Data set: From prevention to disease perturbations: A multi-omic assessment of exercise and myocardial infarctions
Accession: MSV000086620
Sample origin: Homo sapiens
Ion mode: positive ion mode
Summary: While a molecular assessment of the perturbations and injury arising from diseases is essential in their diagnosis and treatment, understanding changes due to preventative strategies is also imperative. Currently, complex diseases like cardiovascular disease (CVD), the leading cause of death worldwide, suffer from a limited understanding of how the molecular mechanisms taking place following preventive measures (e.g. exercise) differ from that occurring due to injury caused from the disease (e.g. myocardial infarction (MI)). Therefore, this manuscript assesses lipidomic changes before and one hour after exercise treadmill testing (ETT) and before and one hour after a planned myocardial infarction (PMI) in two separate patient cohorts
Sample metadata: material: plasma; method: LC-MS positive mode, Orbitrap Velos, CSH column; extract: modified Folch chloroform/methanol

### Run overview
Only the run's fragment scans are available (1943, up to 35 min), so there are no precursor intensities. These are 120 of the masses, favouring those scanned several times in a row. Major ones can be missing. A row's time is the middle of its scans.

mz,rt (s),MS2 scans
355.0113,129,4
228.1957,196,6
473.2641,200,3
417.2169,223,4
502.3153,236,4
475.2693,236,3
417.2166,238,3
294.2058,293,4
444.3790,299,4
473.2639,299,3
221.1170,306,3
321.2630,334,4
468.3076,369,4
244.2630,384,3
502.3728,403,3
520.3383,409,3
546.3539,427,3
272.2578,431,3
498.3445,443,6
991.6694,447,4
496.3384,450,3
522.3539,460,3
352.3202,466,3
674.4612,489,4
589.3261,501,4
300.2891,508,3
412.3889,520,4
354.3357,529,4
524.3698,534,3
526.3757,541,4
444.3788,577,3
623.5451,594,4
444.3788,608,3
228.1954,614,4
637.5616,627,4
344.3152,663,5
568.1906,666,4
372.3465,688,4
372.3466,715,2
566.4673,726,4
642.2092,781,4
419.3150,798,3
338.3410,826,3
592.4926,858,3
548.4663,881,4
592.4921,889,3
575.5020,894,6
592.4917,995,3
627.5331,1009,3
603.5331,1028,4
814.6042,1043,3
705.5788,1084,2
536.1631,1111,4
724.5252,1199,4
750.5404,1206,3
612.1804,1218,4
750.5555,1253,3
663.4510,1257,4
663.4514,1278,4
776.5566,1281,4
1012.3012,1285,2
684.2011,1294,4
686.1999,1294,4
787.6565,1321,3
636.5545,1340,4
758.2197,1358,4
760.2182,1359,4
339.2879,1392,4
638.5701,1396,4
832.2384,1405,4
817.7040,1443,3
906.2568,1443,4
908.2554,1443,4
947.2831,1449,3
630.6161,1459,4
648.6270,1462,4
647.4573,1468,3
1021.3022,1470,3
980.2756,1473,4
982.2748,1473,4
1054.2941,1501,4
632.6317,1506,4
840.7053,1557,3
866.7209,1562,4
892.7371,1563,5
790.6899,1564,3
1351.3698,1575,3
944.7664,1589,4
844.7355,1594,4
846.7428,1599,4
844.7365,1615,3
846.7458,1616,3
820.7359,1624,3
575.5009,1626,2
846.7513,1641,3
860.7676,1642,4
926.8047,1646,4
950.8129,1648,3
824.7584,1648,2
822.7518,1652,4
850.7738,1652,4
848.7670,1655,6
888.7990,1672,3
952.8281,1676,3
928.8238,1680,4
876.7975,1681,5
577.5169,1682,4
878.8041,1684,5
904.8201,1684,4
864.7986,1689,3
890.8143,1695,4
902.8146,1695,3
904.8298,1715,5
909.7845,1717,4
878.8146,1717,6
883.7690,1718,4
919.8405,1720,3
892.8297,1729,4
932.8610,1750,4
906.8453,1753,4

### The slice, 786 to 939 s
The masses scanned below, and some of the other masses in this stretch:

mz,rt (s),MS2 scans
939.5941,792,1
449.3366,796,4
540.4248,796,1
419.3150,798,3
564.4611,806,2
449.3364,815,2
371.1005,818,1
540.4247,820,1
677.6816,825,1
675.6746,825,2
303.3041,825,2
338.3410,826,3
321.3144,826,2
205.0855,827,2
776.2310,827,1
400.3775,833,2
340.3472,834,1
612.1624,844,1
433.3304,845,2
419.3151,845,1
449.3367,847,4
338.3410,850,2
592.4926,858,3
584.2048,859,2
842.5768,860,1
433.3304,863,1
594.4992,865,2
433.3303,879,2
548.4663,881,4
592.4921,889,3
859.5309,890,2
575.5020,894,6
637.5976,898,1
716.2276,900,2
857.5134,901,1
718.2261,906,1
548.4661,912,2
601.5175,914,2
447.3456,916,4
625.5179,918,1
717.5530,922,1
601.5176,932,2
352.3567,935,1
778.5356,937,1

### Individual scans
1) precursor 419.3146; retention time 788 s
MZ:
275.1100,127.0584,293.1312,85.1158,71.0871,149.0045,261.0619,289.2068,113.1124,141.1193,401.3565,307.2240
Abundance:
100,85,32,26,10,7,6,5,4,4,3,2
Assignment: Best ion formula, uncertain: C26H43O4+. A better scan would help confirm this. Much of the strong signal is not assigned to this ion.

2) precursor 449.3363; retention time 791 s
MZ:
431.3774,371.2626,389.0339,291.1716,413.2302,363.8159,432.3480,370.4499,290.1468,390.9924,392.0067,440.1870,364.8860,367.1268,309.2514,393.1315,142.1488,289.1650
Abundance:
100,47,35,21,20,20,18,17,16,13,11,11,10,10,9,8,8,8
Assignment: Best ion formula, uncertain: C26H45N2O4+. A better scan would help confirm this. Much of the strong signal is not assigned to this ion.

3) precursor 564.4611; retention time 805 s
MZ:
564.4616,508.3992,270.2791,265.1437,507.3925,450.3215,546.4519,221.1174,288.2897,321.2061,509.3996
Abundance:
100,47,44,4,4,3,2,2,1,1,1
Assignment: Formula only (level 4): C34H61NO5, [M+H]+.
Peak assignments: 265.1437 C15H21O4+; 270.2791 C17H36NO+; 450.3215 C26H44NO5+; 508.3992 C30H54NO5+; 546.4519 C34H60NO4+; 564.4616 C34H62NO5+ (precursor)

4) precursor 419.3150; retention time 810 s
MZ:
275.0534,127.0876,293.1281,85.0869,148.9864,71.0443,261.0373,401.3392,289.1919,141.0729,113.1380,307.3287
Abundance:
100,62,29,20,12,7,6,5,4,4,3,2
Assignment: Best ion formula, uncertain: C26H43O4+. A better scan would help confirm this. Much of the strong signal is not assigned to this ion.

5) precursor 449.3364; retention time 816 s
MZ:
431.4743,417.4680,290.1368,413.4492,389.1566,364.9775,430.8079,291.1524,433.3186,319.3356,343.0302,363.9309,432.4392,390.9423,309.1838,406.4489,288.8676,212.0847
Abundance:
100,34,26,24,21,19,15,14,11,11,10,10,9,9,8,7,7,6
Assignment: Best ion formula, uncertain: C26H45N2O4+. A better scan would help confirm this. Much of the strong signal is not assigned to this ion.

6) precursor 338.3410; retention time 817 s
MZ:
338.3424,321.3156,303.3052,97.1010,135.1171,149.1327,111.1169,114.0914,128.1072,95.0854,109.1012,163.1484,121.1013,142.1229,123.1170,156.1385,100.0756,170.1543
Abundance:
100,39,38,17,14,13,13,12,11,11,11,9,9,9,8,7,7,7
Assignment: Lipid FA 22:1 amide (C22H43NO, [M+H]+), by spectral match.
Peak assignments: 97.1010 C7H13+; 109.1012 C8H13+; 111.1169 C8H15+; 114.0914 C6H12NO+; 121.1013 C9H13+; 123.1170 C9H15+; 128.1072 C7H14NO+; 135.1171 C10H15+; 142.1229 C8H16NO+; 149.1327 C11H17+; 156.1385 C9H18NO+; 163.1484 C12H19+; 170.1543 C10H20NO+; 303.3052 C22H39+; 321.3156 C22H41O+; 338.3424 C22H44NO+ (precursor)

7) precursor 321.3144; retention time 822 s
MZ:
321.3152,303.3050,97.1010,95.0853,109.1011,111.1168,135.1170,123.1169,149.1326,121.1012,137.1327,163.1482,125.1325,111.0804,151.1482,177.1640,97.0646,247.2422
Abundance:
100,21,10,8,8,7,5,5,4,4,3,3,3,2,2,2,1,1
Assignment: Elutes with scan 6, and the two masses fit one molecule, C22H43NO, as [M+H]+ there and [M+H-NH3]+ here. That would make the ion C22H41O+.
Peak assignments: 95.0853 C7H11+; 97.0646 C6H9O+; 97.1010 C7H13+; 109.1011 C8H13+; 111.0804 C7H11O+; 111.1168 C8H15+; 121.1012 C9H13+; 123.1169 C9H15+; 125.1325 C9H17+; 135.1170 C10H15+; 137.1327 C10H17+; 149.1326 C11H17+; 151.1482 C11H19+; 163.1482 C12H19+; 177.1640 C13H21+; 247.2422 C18H31+; 303.3050 C22H39+; 321.3152 C22H41O+ (precursor)

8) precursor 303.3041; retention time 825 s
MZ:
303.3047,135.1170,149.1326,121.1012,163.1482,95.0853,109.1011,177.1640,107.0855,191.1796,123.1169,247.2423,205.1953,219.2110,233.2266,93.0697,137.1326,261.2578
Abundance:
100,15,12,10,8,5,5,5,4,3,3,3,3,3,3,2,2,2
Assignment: Ion formula C22H39+; adduct and structure open. Possibly formed in the source.
Peak assignments: 93.0697 C7H9+; 95.0853 C7H11+; 107.0855 C8H11+; 109.1011 C8H13+; 121.1012 C9H13+; 123.1169 C9H15+; 135.1170 C10H15+; 137.1326 C10H17+; 149.1326 C11H17+; 163.1482 C12H19+; 177.1640 C13H21+; 191.1796 C14H23+; 205.1953 C15H25+; 219.2110 C16H27+; 233.2266 C17H29+; 247.2423 C18H31+; 261.2578 C19H33+; 303.3047 C22H39+ (precursor)

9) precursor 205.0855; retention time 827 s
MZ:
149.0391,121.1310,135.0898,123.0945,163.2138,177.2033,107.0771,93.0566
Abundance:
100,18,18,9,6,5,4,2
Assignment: Likely formula C12H12O3 ([M+H]+, ion C12H13O3+).

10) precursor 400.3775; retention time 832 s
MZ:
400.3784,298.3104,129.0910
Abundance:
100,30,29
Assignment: Best ion formula, uncertain: C24H50NO3+.
Peak assignments: 129.0910 C7H13O2+; 298.3104 C19H40NO+; 400.3784 C24H50NO3+ (precursor)

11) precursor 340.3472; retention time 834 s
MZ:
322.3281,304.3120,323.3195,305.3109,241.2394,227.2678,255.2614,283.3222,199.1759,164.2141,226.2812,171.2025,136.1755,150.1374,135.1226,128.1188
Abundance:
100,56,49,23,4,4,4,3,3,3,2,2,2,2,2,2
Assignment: Best ion formula, uncertain: C22H44NO+. The selected precursor is its M+2 isotope peak.

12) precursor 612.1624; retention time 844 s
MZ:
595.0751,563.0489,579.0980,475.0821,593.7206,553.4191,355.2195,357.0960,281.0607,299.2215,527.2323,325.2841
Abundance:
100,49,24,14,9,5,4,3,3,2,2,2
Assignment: Likely siloxane background ion. A better scan would help confirm this.

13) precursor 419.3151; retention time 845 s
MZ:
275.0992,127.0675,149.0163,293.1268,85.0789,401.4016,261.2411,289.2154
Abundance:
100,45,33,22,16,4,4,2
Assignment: Ion formula C26H43O4+; adduct and structure open. A better scan would help confirm this. Much of the strong signal is not assigned to this ion.

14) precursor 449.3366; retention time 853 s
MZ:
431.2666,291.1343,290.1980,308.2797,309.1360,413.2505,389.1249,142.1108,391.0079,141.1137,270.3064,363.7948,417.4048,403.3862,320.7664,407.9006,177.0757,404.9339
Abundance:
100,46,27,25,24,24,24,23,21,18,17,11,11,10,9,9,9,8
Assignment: Best ion formula, uncertain: C26H45N2O4+. A better scan would help confirm this.

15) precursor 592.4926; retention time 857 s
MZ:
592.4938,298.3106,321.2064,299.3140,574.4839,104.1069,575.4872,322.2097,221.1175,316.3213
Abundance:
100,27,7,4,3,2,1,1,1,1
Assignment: Formula only (level 4): C36H65NO5, [M+H]+.
Peak assignments: 104.1069 C5H14NO+; 298.3106 C19H40NO+; 321.2064 C19H29O4+; 574.4839 C36H64NO4+; 592.4938 C36H66NO5+ (precursor)

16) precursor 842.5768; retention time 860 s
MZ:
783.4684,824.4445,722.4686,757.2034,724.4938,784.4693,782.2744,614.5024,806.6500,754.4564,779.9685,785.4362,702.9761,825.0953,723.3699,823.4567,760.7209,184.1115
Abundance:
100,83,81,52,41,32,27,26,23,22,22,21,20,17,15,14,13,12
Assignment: Best ion formula, uncertain: C50H76N5O6+. Another ion of the same compound would help confirm this.

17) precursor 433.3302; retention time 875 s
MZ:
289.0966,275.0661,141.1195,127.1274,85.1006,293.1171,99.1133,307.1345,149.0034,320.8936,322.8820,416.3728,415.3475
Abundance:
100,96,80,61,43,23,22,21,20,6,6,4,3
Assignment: Best ion formula, uncertain: C27H45O4+. A better scan would help confirm this. Much of the strong signal is not assigned to this ion.

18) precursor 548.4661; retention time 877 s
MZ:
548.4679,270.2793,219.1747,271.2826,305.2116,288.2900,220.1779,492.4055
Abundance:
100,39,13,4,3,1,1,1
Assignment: Formula only (level 4): ion C34H62NO4+; adduct uncertain.
Peak assignments: 219.1747 C15H23O+; 270.2793 C17H36NO+; 305.2116 C19H29O3+; 548.4679 C34H62NO4+ (precursor)

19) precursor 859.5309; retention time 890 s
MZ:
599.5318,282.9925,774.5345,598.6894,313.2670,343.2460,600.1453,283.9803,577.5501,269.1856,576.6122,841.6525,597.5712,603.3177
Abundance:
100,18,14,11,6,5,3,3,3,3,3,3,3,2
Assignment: Likely formula C45H79O13P ([M+H]+, ion C45H80O13P+). A better scan would help confirm this.

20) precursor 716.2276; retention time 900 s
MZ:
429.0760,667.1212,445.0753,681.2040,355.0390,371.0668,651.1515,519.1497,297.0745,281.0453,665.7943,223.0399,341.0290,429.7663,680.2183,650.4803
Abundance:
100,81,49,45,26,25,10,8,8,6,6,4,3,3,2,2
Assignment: Likely siloxane background ion. A better scan would help confirm this.

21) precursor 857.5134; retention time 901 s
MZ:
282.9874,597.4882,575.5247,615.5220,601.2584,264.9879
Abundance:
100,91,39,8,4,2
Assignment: Best ion formula, uncertain: C43H79NaO13P+. A better scan would help confirm this.
Peak assignments: 575.5247 C34H71O6+; 597.4882 C39H65O4+

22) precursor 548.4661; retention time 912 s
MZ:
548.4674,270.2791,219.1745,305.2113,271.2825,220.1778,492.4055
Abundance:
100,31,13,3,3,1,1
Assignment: The ion is best explained as C34H62NO4+.
Peak assignments: 219.1745 C15H23O+; 270.2791 C17H36NO+; 305.2113 C19H29O3+; 548.4674 C34H62NO4+ (precursor)

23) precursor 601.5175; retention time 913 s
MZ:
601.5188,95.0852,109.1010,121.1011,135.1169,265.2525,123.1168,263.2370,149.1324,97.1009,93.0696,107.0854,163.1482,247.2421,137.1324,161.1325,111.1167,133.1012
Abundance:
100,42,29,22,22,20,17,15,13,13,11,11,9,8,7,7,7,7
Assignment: Likely formula C39H70O5 ([M+H-H2O]+, ion C39H69O4+).
Peak assignments: 93.0696 C7H9+; 95.0852 C7H11+; 97.1009 C7H13+; 107.0854 C8H11+; 109.1010 C8H13+; 111.1167 C8H15+; 121.1011 C9H13+; 123.1168 C9H15+; 133.1012 C10H13+; 135.1169 C10H15+; 137.1324 C10H17+; 149.1324 C11H17+; 161.1325 C12H17+; 163.1482 C12H19+; 247.2421 C18H31+; 263.2370 C18H31O+; 265.2525 C18H33O+; 601.5188 C39H69O4+ (precursor)

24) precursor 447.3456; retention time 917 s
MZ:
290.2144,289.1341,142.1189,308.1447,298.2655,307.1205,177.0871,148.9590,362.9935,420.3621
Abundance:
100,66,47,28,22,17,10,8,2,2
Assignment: Best ion formula, uncertain: C28H47O4+. A better scan would help confirm this. Much of the strong signal is not assigned to this ion.

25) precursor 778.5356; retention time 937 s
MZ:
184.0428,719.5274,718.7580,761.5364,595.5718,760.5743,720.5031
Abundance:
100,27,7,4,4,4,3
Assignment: Best ion formula, uncertain: C44H77NO8P+.

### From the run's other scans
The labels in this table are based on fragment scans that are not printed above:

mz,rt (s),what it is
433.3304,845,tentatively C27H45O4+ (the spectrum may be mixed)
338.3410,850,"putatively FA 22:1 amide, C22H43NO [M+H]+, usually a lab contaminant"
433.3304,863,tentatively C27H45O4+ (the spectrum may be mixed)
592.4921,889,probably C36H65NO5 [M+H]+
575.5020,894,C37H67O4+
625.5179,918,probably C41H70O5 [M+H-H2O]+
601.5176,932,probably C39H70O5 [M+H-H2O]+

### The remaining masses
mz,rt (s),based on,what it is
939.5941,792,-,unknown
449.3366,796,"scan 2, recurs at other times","tentatively C26H45N2O4+ (the spectrum may be mixed) (perhaps background, or a peak's tail)"
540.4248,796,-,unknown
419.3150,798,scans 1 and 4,tentatively C26H43O4+ (the spectrum may be mixed)
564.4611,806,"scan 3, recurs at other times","probably C34H61NO5 [M+H]+ (perhaps background, or a peak's tail)"
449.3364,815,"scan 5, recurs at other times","tentatively C26H45N2O4+ (the spectrum may be mixed) (perhaps background, or a peak's tail)"
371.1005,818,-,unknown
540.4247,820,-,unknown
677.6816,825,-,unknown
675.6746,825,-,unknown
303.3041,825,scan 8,C22H39+
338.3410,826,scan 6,"putatively FA 22:1 amide, C22H43NO [M+H]+, usually a lab contaminant"
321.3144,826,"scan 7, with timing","probably [M+H-NH3]+ of the molecule that gives 338.3410 (putatively FA 22:1 amide), usually a lab contaminant"
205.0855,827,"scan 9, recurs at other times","probably C12H12O3 [M+H]+ (perhaps background, or a peak's tail)"
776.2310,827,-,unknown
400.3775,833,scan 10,tentatively C24H50NO3+
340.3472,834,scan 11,perhaps an isotope peak of C22H44NO+
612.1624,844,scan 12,probably a siloxane background ion
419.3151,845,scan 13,probably C26H43O4+ (the spectrum may be mixed)
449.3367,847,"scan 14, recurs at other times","tentatively C26H45N2O4+ (perhaps background, or a peak's tail)"
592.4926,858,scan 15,probably C36H65NO5 [M+H]+
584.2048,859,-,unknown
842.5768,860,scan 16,tentatively C50H76N5O6+
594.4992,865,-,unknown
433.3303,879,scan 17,tentatively C27H45O4+ (the spectrum may be mixed)
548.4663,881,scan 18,C34H62NO4+
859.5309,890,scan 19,probably C45H79O13P [M+H]+
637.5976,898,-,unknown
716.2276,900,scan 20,probably a siloxane background ion
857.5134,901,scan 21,tentatively C43H79NaO13P+
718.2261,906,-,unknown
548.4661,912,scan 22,C34H62NO4+
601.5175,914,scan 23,probably C39H70O5 [M+H-H2O]+
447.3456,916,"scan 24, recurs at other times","tentatively C28H47O4+ (the spectrum may be mixed) (perhaps background, or a peak's tail)"
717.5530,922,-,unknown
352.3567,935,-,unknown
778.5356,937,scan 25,tentatively C44H77NO8P+

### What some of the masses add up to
- At 826 s, 2 masses probably come from one molecule, putatively FA 22:1 amide (C22H43NO), usually a lab contaminant: 338.3410 [M+H]+ and 321.3144 [M+H-NH3]+.